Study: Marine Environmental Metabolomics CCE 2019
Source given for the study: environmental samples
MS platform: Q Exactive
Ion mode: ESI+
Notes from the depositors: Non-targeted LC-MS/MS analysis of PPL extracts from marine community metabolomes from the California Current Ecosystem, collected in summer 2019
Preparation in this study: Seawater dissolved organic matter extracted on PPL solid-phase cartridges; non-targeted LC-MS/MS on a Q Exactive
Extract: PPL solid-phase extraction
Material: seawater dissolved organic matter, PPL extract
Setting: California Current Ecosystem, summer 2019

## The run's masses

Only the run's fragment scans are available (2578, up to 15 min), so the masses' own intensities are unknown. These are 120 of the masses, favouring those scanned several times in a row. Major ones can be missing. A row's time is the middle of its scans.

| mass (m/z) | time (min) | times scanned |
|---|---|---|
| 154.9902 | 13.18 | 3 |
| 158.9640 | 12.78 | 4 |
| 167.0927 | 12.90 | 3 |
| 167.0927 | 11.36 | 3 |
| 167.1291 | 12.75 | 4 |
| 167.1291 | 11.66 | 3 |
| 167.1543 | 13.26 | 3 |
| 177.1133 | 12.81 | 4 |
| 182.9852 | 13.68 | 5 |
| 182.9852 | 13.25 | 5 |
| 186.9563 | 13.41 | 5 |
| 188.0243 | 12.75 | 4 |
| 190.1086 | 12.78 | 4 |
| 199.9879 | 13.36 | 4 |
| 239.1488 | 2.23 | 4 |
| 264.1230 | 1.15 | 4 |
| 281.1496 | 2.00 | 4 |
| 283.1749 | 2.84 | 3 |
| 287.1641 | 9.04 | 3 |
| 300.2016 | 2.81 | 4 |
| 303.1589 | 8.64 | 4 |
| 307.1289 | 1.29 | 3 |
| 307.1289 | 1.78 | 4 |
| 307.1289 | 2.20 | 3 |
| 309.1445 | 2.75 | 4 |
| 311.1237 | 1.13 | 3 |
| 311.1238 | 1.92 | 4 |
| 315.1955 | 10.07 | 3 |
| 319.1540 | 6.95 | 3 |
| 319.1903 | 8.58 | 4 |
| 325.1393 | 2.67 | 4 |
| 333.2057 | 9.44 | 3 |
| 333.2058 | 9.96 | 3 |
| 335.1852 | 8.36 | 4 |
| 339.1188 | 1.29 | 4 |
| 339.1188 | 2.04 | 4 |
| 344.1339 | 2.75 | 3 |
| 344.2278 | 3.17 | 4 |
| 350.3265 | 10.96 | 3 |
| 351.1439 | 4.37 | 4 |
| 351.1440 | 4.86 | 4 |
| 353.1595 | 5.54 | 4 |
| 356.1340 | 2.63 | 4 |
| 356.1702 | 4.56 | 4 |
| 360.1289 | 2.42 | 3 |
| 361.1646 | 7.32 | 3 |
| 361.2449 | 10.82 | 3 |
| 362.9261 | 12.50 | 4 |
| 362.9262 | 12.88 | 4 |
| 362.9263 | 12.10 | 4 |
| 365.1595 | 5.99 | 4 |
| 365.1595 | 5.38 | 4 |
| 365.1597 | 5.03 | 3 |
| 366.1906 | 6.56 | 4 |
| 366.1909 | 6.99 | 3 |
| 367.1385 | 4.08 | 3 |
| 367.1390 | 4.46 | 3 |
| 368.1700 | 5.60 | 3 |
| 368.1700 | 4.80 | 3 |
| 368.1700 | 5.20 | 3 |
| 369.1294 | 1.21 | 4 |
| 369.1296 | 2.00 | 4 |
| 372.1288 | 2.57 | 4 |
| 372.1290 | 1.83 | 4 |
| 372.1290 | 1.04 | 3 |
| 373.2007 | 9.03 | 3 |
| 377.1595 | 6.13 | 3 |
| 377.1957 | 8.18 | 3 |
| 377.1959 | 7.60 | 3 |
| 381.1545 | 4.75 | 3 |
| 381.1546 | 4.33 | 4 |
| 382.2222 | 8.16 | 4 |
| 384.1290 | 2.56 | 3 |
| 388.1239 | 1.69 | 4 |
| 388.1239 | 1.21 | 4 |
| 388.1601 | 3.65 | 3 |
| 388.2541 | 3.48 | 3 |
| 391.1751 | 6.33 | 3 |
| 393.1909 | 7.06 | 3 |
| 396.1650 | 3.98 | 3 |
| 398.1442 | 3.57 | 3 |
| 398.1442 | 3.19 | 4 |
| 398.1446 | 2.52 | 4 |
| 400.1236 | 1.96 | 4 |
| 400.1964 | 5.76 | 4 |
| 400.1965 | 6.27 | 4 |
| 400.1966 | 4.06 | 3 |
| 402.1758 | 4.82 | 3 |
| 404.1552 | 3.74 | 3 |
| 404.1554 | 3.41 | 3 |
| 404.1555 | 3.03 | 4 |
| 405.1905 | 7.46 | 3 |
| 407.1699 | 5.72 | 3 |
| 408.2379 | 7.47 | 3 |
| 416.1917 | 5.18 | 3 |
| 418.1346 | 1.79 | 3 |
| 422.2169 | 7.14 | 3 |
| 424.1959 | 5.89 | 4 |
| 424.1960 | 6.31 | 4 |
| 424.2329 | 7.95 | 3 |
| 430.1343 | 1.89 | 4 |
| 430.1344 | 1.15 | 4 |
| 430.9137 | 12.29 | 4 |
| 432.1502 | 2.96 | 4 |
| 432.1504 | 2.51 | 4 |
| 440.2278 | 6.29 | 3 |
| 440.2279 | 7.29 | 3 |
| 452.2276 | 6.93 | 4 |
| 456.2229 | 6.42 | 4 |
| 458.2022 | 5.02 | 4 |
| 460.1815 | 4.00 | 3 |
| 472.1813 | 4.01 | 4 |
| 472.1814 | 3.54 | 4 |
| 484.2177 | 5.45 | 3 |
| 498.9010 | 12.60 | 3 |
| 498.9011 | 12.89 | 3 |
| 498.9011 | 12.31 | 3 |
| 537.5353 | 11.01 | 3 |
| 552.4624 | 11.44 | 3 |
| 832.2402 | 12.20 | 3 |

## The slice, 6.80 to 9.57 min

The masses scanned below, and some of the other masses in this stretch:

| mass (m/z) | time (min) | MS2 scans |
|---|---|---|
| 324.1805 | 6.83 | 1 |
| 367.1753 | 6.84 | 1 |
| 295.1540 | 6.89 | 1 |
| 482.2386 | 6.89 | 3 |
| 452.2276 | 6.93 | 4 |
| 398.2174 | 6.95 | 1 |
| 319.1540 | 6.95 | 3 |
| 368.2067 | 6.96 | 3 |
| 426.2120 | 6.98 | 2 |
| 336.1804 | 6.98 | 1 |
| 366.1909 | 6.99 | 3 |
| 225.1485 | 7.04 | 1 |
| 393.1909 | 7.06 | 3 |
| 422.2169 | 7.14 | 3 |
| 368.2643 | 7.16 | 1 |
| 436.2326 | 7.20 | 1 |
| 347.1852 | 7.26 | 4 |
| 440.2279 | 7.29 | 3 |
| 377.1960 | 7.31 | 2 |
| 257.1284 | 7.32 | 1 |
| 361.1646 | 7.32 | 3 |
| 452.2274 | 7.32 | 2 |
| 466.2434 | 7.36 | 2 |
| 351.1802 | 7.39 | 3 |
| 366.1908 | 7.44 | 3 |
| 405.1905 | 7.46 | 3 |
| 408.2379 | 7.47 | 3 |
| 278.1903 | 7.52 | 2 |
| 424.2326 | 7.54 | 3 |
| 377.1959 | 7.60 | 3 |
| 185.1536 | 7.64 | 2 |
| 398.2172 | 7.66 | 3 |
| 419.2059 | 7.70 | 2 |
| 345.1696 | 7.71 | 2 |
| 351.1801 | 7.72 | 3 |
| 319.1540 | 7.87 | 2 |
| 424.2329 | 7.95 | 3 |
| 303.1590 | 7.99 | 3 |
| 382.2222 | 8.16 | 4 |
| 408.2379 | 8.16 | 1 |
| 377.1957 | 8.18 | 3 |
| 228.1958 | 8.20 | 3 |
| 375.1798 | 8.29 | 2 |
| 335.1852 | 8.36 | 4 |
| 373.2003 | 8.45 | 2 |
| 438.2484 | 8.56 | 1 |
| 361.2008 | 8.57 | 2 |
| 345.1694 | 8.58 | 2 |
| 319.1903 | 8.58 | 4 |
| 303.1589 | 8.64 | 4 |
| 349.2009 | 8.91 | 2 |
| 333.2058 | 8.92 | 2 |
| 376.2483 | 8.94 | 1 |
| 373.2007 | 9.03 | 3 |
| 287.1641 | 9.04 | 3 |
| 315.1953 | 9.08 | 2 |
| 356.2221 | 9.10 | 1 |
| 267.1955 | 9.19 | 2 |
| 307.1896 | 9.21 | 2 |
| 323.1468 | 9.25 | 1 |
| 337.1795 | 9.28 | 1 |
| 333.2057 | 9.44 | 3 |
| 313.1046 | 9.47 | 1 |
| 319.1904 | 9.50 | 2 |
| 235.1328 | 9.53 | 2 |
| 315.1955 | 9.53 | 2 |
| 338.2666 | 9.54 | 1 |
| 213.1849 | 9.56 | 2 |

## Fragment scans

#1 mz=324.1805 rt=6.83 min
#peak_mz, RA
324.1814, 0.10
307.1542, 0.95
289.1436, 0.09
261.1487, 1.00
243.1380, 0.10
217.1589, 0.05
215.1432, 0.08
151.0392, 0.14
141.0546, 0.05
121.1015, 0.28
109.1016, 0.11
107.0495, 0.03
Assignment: Ion C17H26NO5+, likely [M+NH4]+ of C17H22O5; structure open.
Peaks:
- 324.1814 C17H26NO5+ precursor
- 307.1542 C17H23O5+ (NH3 lost)
- 289.1436 C17H21O4+ (H2O + NH3 lost)
- 261.1487 C16H21O3+ (CH5NO2 lost)
- 243.1380 C16H19O2+
- 217.1589 C15H21O+ (C2H5NO4 lost)
- 215.1432 C15H19O+ (C2H7NO4 lost)
- 151.0392 C8H7O3+ (C9H19NO2 lost)
- 141.0546 C7H9O3+ (C10H17NO2 lost)
- 121.1015 C9H13+
- 109.1016 C8H13+

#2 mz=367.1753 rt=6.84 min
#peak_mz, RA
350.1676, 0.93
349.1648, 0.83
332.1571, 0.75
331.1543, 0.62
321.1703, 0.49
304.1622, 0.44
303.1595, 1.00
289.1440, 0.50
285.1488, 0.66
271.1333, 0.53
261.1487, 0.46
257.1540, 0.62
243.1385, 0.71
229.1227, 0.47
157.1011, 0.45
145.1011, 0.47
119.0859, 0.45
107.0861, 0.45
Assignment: Ion C19H27O7+, likely [M+H]+ of C19H26O7; structure open.
Peaks:
- 349.1648 C19H25O6+ (H2O lost)
- 331.1543 C19H23O5+ (2 H2O lost)
- 321.1703 C18H25O5+ (CH2O2 lost)
- 303.1595 C18H23O4+ (CH2O2 + H2O lost)
- 289.1440 C17H21O4+ (C2H6O3 lost)
- 285.1488 C18H21O3+
- 271.1333 C17H19O3+
- 261.1487 C16H21O3+ (C3H6O4 lost)
- 257.1540 C17H21O2+ (C2H6O5 lost)
- 243.1385 C16H19O2+ (C3H8O5 lost)
- 229.1227 C15H17O2+ (C4H10O5 lost)
- 119.0859 C9H11+
- 107.0861 C8H11+

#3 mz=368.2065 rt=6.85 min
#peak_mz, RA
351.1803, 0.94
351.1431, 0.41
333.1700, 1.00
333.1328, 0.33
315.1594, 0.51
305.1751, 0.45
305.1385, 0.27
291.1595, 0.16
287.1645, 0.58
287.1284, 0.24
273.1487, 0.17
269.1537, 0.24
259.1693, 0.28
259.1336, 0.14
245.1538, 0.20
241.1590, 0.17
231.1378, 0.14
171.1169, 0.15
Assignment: Ion C19H30NO6+, likely [M+NH4]+ of C19H26O6; structure open.
Peaks:
- 333.1700 C19H25O5+ (H2O + NH3 lost)
- 315.1594 C19H23O4+ (2 H2O + NH3 lost)
- 305.1751 C18H25O4+ (CH5NO2 lost)
- 305.1385 C17H21O5+
- 291.1595 C17H23O4+ (C2H7NO2 lost)
- 287.1645 C18H23O3+
- 287.1284 C17H19O4+
- 273.1487 C17H21O3+
- 269.1537 C18H21O2+
- 259.1693 C17H23O2+ (C2H7NO4 lost)
- 259.1336 C16H19O3+
- 245.1538 C16H21O2+ (C3H9NO4 lost)
- 241.1590 C17H21O+
- 171.1169 C13H15+ (C6H15NO6 lost)

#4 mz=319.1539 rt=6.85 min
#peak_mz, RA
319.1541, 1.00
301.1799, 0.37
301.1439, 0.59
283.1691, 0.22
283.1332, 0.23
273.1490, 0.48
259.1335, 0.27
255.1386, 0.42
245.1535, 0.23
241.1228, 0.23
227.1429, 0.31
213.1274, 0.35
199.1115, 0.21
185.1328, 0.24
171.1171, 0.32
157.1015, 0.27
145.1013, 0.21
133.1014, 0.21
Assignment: Composition C18H23O5+; not identified further. Possibly formed in the source.
Peaks:
- 319.1541 C18H23O5+ precursor
- 301.1439 C18H21O4+ (H2O lost)
- 283.1332 C18H19O3+ (2 H2O lost)
- 273.1490 C17H21O3+ (CH2O2 lost)
- 259.1335 C16H19O3+ (C2H4O2 lost)
- 255.1386 C17H19O2+ (CH2O2 + H2O lost)
- 245.1535 C16H21O2+ (C2H2O3 lost)
- 241.1228 C16H17O2+ (C2H6O3 lost)
- 227.1429 C16H19O+ (C2H4O4 lost)
- 213.1274 C15H17O+ (C3H6O4 lost)
- 199.1115 C14H15O+ (C4H8O4 lost)
- 185.1328 C14H17+ (C4H6O5 lost)
- 171.1171 C13H15+ (C5H8O5 lost)
- 133.1014 C10H13+ (C8H10O5 lost)

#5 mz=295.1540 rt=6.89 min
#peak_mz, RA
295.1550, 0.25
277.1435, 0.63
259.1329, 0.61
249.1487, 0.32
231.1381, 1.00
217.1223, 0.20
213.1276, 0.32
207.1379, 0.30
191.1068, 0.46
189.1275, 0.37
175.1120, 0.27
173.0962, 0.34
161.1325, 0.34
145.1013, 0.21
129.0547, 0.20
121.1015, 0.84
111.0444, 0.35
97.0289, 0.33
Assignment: Ion C16H23O5+, likely [M+H]+ of C16H22O5; structure open.
Peaks:
- 295.1550 C16H23O5+ precursor
- 277.1435 C16H21O4+ (H2O lost)
- 259.1329 C16H19O3+ (2 H2O lost)
- 249.1487 C15H21O3+ (CH2O2 lost)
- 231.1381 C15H19O2+ (CH2O2 + H2O lost)
- 217.1223 C14H17O2+ (C2H6O3 lost)
- 213.1276 C15H17O+
- 207.1379 C13H19O2+ (C3H4O3 lost)
- 191.1068 C12H15O2+ (C4H8O3 lost)
- 189.1275 C13H17O+ (C3H6O4 lost)
- 175.1120 C12H15O+ (C4H8O4 lost)
- 161.1325 C12H17+ (C4H6O5 lost)
- 129.0547 C6H9O3+ (C10H14O2 lost)
- 121.1015 C9H13+ (C7H10O5 lost)
- 111.0444 C6H7O2+ (C10H16O3 lost)
- 97.0289 C5H5O2+ (C11H18O3 lost)

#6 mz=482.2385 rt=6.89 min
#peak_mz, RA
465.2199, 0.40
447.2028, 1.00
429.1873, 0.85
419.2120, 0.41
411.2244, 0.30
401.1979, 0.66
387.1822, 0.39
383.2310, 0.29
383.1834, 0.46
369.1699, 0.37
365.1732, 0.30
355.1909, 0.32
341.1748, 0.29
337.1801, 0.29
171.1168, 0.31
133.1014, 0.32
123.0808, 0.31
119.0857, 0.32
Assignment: Composition C24H36NO9+; not identified further.
Peaks:
- 447.2028 C24H31O8+ (H2O + NH3 lost)
- 401.1979 C23H29O6+
- 387.1822 C22H27O6+
- 383.2310 C20H33NO6+•
- 369.1699 C22H25O5+
- 355.1909 C22H27O4+
- 337.1801 C22H25O3+
- 171.1168 C13H15+
- 133.1014 C10H13+
- 123.0808 C8H11O+
- 119.0857 C9H11+

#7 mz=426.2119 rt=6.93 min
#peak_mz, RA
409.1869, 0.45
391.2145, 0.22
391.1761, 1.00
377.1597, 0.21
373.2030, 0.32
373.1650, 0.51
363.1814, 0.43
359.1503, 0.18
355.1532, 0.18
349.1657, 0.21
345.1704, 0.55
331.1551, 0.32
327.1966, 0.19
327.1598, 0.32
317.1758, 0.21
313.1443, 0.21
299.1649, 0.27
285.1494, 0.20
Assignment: Ion C21H32NO8+, likely [M+NH4]+ of C21H28O8; structure open.
Peaks:
- 409.1869 C21H29O8+ (NH3 lost)
- 391.1761 C21H27O7+ (H2O + NH3 lost)
- 377.1597 C20H25O7+
- 373.1650 C21H25O6+ (2 H2O + NH3 lost)
- 363.1814 C20H27O6+ (CH5NO2 lost)
- 359.1503 C20H23O6+
- 349.1657 C19H25O6+ (C2H7NO2 lost)
- 345.1704 C20H25O5+
- 331.1551 C19H23O5+
- 327.1598 C20H23O4+
- 317.1758 C19H25O4+ (C2H7NO4 lost)
- 313.1443 C19H21O4+
- 299.1649 C19H23O3+
- 285.1494 C18H21O3+

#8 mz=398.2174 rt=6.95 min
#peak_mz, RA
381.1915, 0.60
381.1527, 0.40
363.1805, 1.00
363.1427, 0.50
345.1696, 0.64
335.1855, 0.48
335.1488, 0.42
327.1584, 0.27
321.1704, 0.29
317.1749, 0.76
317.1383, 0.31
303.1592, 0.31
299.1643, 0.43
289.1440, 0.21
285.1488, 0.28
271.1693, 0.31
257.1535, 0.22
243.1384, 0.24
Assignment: Ion C20H32NO7+, likely [M+NH4]+ of C20H28O7; structure open.
Peaks:
- 381.1915 C20H29O7+ (NH3 lost)
- 363.1805 C20H27O6+ (H2O + NH3 lost)
- 321.1704 C18H25O5+ (C2H7NO2 lost)
- 317.1749 C19H25O4+
- 303.1592 C18H23O4+
- 299.1643 C19H23O3+
- 289.1440 C17H21O4+
- 285.1488 C18H21O3+
- 271.1693 C18H23O2+

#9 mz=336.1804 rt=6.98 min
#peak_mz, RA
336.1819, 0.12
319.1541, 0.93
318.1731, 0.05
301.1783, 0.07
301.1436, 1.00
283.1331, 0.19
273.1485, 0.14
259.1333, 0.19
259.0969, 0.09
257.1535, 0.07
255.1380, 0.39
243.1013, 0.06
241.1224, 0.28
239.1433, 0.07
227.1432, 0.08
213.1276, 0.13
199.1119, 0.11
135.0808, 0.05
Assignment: Ion C18H26NO5+, likely [M+NH4]+ of C18H22O5; structure open.
Peaks:
- 336.1819 C18H26NO5+ precursor
- 301.1436 C18H21O4+ (H2O + NH3 lost)
- 283.1331 C18H19O3+ (2 H2O + NH3 lost)
- 259.1333 C16H19O3+ (C2H7NO2 lost)
- 259.0969 C15H15O4+
- 257.1535 C17H21O2+ (CH5NO3 lost)
- 255.1380 C17H19O2+
- 241.1224 C16H17O2+
- 239.1433 C17H19O+
- 227.1432 C16H19O+ (C2H7NO4 lost)
- 213.1276 C15H17O+ (C3H9NO4 lost)
- 199.1119 C14H15O+ (C4H11NO4 lost)
- 135.0808 C9H11O+

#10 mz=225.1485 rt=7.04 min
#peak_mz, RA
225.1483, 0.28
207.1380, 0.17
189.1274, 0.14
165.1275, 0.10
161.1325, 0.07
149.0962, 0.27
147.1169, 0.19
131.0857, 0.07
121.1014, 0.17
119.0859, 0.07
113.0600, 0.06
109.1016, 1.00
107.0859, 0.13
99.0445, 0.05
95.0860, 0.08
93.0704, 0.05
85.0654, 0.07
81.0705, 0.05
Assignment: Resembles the [M+H]+ spectrum of 7-methylidene-10-oxo-4-propan-2-ylundec-5-enoic acid (C=C(C=CC(CCC(=O)O)C(C)C)CCC(C)=O, m/z 253.1798); the precursor differs by -C2H4. (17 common, 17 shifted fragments) That gives C13H20O3 ([M+H]+). The link is tentative.
Peaks:
- 225.1483 C13H21O3+ precursor
- 207.1380 C13H19O2+ (H2O lost)
- 189.1274 C13H17O+ (2 H2O lost)
- 165.1275 C11H17O+ (C2H4O2 lost)
- 161.1325 C12H17+ (CH2O2 + H2O lost)
- 149.0962 C10H13O+ (C3H8O2 lost)
- 147.1169 C11H15+ (C2H6O3 lost)
- 131.0857 C10H11+
- 121.1014 C9H13+ (C4H8O3 lost)
- 119.0859 C9H11+ (C4H10O3 lost)
- 113.0600 C6H9O2+ (C7H12O lost)
- 109.1016 C8H13+ (C5H8O3 lost)
- 107.0859 C8H11+ (C5H10O3 lost)
- 99.0445 C5H7O2+ (C8H14O lost)
- 95.0860 C7H11+ (C6H10O3 lost)
- 93.0704 C7H9+ (C6H12O3 lost)
- 85.0654 C5H9O+ (C8H12O2 lost)
- 81.0705 C6H9+ (C7H12O3 lost)

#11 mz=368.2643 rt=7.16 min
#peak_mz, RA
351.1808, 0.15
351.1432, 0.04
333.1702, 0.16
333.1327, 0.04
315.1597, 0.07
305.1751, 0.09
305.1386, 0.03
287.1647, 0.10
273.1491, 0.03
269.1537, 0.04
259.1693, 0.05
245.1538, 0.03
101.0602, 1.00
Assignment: Ion C17H38NO7+, likely [M+NH4]+ of C17H34O7; structure open.
Peaks:
- 101.0602 C5H9O2+

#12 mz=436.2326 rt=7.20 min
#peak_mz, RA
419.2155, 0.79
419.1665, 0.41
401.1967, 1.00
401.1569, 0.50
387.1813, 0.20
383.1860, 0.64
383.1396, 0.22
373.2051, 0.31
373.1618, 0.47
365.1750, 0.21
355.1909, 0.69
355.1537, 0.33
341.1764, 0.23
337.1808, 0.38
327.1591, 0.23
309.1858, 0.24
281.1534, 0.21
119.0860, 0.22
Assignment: Ion C23H34NO7+, likely [M+NH4]+ of C23H30O7; structure open.
Peaks:
- 401.1967 C23H29O6+ (H2O + NH3 lost)
- 387.1813 C22H27O6+
- 383.1860 C23H27O5+ (2 H2O + NH3 lost)
- 365.1750 C23H25O4+
- 355.1909 C22H27O4+
- 341.1764 C21H25O4+
- 337.1808 C22H25O3+
- 309.1858 C21H25O2+
- 119.0860 C9H11+

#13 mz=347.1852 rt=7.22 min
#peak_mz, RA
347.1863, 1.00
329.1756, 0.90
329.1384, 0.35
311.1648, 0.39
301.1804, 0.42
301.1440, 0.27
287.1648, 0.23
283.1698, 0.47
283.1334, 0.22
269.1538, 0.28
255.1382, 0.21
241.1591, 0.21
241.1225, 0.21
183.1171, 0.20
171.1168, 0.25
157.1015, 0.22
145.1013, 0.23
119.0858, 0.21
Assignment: Composition C20H27O5+; not identified further.
Peaks:
- 347.1863 C20H27O5+ precursor
- 329.1756 C20H25O4+ (H2O lost)
- 311.1648 C20H23O3+ (2 H2O lost)
- 301.1804 C19H25O3+ (CH2O2 lost)
- 301.1440 C18H21O4+ (C2H6O lost)
- 287.1648 C18H23O3+ (C2H4O2 lost)
- 283.1698 C19H23O2+ (CH2O2 + H2O lost)
- 283.1334 C18H19O3+
- 269.1538 C18H21O2+ (C2H6O3 lost)
- 255.1382 C17H19O2+ (C3H8O3 lost)
- 241.1591 C17H21O+ (C3H6O4 lost)
- 241.1225 C16H17O2+ (C4H10O3 lost)
- 183.1171 C14H15+ (C6H12O5 lost)
- 171.1168 C13H15+ (C7H12O5 lost)
- 119.0858 C9H11+

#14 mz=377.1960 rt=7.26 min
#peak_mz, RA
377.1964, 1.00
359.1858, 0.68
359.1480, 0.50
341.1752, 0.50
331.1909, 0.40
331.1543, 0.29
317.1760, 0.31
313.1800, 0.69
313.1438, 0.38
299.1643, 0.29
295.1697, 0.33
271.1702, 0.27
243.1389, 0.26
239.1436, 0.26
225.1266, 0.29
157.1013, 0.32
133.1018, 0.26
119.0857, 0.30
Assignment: Ion C21H29O6+, likely [M+H]+ of C21H28O6; structure open.
Peaks:
- 377.1964 C21H29O6+ precursor
- 359.1858 C21H27O5+ (H2O lost)
- 341.1752 C21H25O4+ (2 H2O lost)
- 331.1909 C20H27O4+ (CH2O2 lost)
- 331.1543 C19H23O5+ (C2H6O lost)
- 317.1760 C19H25O4+ (C2H4O2 lost)
- 313.1800 C20H25O3+ (CH2O2 + H2O lost)
- 313.1438 C19H21O4+
- 299.1643 C19H23O3+ (C2H6O3 lost)
- 295.1697 C20H23O2+
- 271.1702 C18H23O2+ (C3H6O4 lost)
- 243.1389 C16H19O2+ (C5H10O4 lost)
- 239.1436 C17H19O+ (C4H10O5 lost)
- 133.1018 C10H13+
- 119.0857 C9H11+

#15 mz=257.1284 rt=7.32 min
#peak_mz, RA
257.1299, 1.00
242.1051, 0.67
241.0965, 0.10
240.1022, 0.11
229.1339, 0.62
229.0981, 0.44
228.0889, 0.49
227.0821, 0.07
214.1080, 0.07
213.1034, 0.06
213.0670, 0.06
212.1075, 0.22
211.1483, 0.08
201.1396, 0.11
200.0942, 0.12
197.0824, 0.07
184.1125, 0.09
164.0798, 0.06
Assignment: Composition C15H17N2O2+; not identified further.
Peaks:
- 257.1299 C15H17N2O2+ precursor
- 242.1051 C14H14N2O2+•
- 240.1022 C15H14NO2+ (NH3 lost)
- 229.1339 C14H17N2O+ (CO lost)
- 229.0981 C13H13N2O2+ (C2H4 lost)
- 227.0821 C13H11N2O2+ (C2H6 lost)
- 213.1034 C13H13N2O+ (C2H4O lost)
- 213.0670 C12H9N2O2+ (C3H8 lost)
- 212.1075 C14H14NO+ (CH3NO lost)
- 201.1396 C13H17N2+ (C2O2 lost)
- 200.0942 C12H12N2O+•
- 184.1125 C13H14N+ (C2H3NO2 lost)

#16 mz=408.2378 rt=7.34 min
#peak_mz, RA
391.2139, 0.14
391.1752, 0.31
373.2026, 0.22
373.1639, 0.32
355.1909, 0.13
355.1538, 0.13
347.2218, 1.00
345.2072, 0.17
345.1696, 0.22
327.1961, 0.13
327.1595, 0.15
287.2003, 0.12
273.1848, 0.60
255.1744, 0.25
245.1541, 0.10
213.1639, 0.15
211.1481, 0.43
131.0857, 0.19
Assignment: Ion C22H34NO6+, likely [M+NH4]+ of C22H30O6; structure open.

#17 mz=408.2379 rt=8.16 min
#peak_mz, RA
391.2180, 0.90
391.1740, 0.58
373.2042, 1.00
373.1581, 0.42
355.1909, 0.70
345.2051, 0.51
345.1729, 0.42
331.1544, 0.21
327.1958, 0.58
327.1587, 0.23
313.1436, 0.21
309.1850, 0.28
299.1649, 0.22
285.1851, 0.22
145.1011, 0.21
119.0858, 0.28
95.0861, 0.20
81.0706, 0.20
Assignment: Ion C22H34NO6+, likely [M+NH4]+ of C22H30O6; structure open.
Peaks:
- 355.1909 C22H27O4+ (2 H2O + NH3 lost)
- 331.1544 C19H23O5+
- 327.1958 C21H27O3+
- 299.1649 C19H23O3+
- 285.1851 C19H25O2+ (C3H9NO4 lost)
- 119.0858 C9H11+
- 95.0861 C7H11+
- 81.0706 C6H9+

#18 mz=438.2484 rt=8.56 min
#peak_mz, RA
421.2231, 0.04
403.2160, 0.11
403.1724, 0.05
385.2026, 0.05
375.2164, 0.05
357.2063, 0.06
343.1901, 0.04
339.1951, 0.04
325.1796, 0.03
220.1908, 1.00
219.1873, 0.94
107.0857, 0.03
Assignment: Ion formula probably C23H36NO7+.

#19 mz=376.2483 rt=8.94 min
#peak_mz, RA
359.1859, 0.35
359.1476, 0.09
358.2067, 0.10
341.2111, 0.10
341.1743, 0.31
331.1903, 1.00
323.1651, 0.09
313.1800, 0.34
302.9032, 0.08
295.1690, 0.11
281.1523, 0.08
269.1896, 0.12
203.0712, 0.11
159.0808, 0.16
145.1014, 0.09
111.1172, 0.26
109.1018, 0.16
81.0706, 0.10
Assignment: Composition C22H34NO4+; not identified further.

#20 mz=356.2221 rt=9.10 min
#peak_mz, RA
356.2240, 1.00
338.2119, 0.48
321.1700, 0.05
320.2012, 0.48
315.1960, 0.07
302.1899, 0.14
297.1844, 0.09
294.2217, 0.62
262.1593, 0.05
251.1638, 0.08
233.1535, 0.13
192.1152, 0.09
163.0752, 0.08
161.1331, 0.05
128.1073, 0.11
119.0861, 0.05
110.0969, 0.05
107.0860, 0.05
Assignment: Composition C22H30NO3+; not identified further.
Peaks:
- 356.2240 C22H30NO3+ precursor
- 338.2119 C22H28NO2+ (H2O lost)
- 320.2012 C22H26NO+ (2 H2O lost)
- 315.1960 C20H27O3+ (C2H3N lost)
- 294.2217 C21H28N+ (CH2O3 lost)
- 262.1593 C19H20N+
- 233.1535 C15H21O2+ (C7H9NO lost)
- 192.1152 C12H16O2+•
- 163.0752 C10H11O2+ (C12H19NO lost)
- 161.1331 C12H17+ (C10H13NO3 lost)
- 128.1073 C7H14NO+
- 119.0861 C9H11+
- 110.0969 C7H12N+
- 107.0860 C8H11+

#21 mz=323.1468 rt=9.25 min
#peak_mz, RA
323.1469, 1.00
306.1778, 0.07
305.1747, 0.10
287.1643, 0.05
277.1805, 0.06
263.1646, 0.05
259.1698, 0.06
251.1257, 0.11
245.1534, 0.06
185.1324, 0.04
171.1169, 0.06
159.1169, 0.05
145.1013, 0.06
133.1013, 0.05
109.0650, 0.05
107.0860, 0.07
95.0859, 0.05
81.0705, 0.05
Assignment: Ion formula probably C15H24NaO6+.
Peaks:
- 323.1469 C15H24NaO6+ precursor
- 251.1257 C12H20NaO4+ (C3H4O2 lost)
- 185.1324 C14H17+
- 171.1169 C13H15+
- 159.1169 C12H15+
- 133.1013 C10H13+ (C5H11NaO6 lost)
- 109.0650 C7H9O+
- 107.0860 C8H11+
- 95.0859 C7H11+
- 81.0705 C6H9+

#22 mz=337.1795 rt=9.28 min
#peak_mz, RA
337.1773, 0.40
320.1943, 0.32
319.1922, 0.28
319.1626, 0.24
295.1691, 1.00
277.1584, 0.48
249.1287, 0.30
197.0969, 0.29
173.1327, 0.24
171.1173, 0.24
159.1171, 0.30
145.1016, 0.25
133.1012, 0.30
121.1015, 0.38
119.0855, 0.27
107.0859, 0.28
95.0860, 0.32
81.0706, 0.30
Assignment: Ion formula probably C22H25O3+.
Peaks:
- 337.1773 C22H25O3+ precursor
- 249.1287 C18H17O+ (C4H8O2 lost)
- 197.0969 C14H13O+ (C8H12O2 lost)
- 173.1327 C13H17+ (C9H8O3 lost)
- 171.1173 C13H15+ (C9H10O3 lost)
- 159.1171 C12H15+ (C10H10O3 lost)
- 133.1012 C10H13+
- 121.1015 C9H13+
- 119.0855 C9H11+
- 107.0859 C8H11+
- 95.0860 C7H11+
- 81.0706 C6H9+

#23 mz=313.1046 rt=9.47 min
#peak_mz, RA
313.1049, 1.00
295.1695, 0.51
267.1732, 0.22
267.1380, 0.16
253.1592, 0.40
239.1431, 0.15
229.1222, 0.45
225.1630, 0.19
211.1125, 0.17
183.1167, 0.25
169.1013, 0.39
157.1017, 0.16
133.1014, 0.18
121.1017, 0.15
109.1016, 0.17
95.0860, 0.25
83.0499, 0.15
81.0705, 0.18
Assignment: Low-mass fragments fit 133.1014 C10H13+, 121.1017 C9H13+, 109.1016 C8H13+, 95.0860 C7H11+, 83.0499 C5H7O+, 81.0705 C6H9+.

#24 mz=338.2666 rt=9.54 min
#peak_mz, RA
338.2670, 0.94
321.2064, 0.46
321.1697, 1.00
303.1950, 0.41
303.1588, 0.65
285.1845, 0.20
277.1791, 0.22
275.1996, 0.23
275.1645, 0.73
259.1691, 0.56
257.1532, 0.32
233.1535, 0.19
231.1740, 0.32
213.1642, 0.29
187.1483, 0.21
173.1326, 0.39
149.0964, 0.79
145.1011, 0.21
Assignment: Composition C18H37NNaO3+; not identified further. Another ion of the same compound would help confirm this. Some main peaks are unassigned, so the spectrum may be mixed.

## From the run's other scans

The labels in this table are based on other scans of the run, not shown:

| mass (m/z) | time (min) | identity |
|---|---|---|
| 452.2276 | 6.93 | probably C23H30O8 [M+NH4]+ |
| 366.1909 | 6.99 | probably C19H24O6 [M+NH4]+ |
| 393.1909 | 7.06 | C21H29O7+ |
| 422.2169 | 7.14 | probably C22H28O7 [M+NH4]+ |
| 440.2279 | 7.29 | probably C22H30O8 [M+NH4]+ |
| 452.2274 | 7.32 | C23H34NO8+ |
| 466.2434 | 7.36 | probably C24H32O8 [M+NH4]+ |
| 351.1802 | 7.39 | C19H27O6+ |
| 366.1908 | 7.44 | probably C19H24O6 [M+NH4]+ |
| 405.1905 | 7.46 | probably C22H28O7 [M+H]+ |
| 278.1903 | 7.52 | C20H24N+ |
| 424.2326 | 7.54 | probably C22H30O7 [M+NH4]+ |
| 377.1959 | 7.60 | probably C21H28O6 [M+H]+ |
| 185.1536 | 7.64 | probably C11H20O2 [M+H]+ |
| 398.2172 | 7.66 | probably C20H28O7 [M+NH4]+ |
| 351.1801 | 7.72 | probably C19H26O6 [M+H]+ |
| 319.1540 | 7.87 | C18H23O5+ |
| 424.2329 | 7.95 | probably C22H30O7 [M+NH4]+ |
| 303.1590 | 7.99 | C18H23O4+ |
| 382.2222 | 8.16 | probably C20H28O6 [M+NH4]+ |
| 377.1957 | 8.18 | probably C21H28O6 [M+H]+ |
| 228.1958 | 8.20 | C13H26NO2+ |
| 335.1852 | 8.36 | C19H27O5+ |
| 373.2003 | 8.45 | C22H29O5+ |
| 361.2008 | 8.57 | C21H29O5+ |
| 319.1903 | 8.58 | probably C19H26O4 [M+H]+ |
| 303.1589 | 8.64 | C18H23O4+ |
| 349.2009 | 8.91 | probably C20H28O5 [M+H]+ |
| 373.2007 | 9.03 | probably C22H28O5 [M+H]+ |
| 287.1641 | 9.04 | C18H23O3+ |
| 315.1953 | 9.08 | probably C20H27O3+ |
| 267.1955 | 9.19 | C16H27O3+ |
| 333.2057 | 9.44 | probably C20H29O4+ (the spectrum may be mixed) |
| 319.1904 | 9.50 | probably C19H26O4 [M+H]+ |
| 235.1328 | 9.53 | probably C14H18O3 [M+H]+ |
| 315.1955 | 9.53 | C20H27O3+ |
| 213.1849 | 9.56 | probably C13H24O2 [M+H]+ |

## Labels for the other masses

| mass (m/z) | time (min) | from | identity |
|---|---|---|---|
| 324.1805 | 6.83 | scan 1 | probably C17H22O5 [M+NH4]+ |
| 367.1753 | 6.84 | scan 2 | probably C19H26O7 [M+H]+ |
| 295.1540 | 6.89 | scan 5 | probably C16H22O5 [M+H]+ |
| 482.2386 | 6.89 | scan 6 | C24H36NO9+ |
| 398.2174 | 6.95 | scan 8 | probably C20H28O7 [M+NH4]+ |
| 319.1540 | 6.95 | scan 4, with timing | probably [M+H]+ of the molecule that gives 336.1804 (C18H22O5) |
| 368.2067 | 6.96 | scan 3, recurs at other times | probably C19H26O6 [M+NH4]+ (perhaps background, or a peak's tail) |
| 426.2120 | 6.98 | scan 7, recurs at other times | probably C21H28O8 [M+NH4]+ (perhaps background, or a peak's tail) |
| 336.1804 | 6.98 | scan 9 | probably C18H22O5 [M+NH4]+ |
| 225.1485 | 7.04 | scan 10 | probably C13H20O3 [M+H]+ |
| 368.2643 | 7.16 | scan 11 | probably C17H34O7 [M+NH4]+ |
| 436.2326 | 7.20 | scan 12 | probably C23H30O7 [M+NH4]+ |
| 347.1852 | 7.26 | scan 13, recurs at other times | C20H27O5+ (perhaps background, or a peak's tail) |
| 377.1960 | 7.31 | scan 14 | probably C21H28O6 [M+H]+ |
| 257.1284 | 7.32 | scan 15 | C15H17N2O2+ |
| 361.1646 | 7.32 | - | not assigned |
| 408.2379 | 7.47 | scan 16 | probably C22H30O6 [M+NH4]+ |
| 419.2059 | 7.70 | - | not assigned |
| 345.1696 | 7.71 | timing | probably [M+H-2H2O]+ of the molecule that gives 398.2172 (C20H28O7) |
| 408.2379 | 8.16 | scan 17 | probably C22H30O6 [M+NH4]+ |
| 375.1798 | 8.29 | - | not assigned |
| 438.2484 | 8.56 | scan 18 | tentatively C23H36NO7+ |
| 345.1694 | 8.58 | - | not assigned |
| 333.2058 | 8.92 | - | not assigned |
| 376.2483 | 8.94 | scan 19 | probably C22H34NO4+ |
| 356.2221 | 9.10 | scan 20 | C22H30NO3+ |
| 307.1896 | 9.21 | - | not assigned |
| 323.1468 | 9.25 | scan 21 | tentatively C15H24NaO6+ |
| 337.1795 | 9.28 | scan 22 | tentatively C22H25O3+ |
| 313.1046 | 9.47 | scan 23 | not assigned |
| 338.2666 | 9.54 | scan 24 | probably C18H37NNaO3+ (the spectrum may be mixed) |

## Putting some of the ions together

- At 6.98 min, 2 masses probably come from one molecule, C18H22O5: 336.1804 [M+NH4]+ and 319.1540 [M+H]+.
- At 7.66 min, 2 masses probably come from one molecule, C20H28O7: 398.2172 [M+NH4]+ and 345.1696 [M+H-2H2O]+.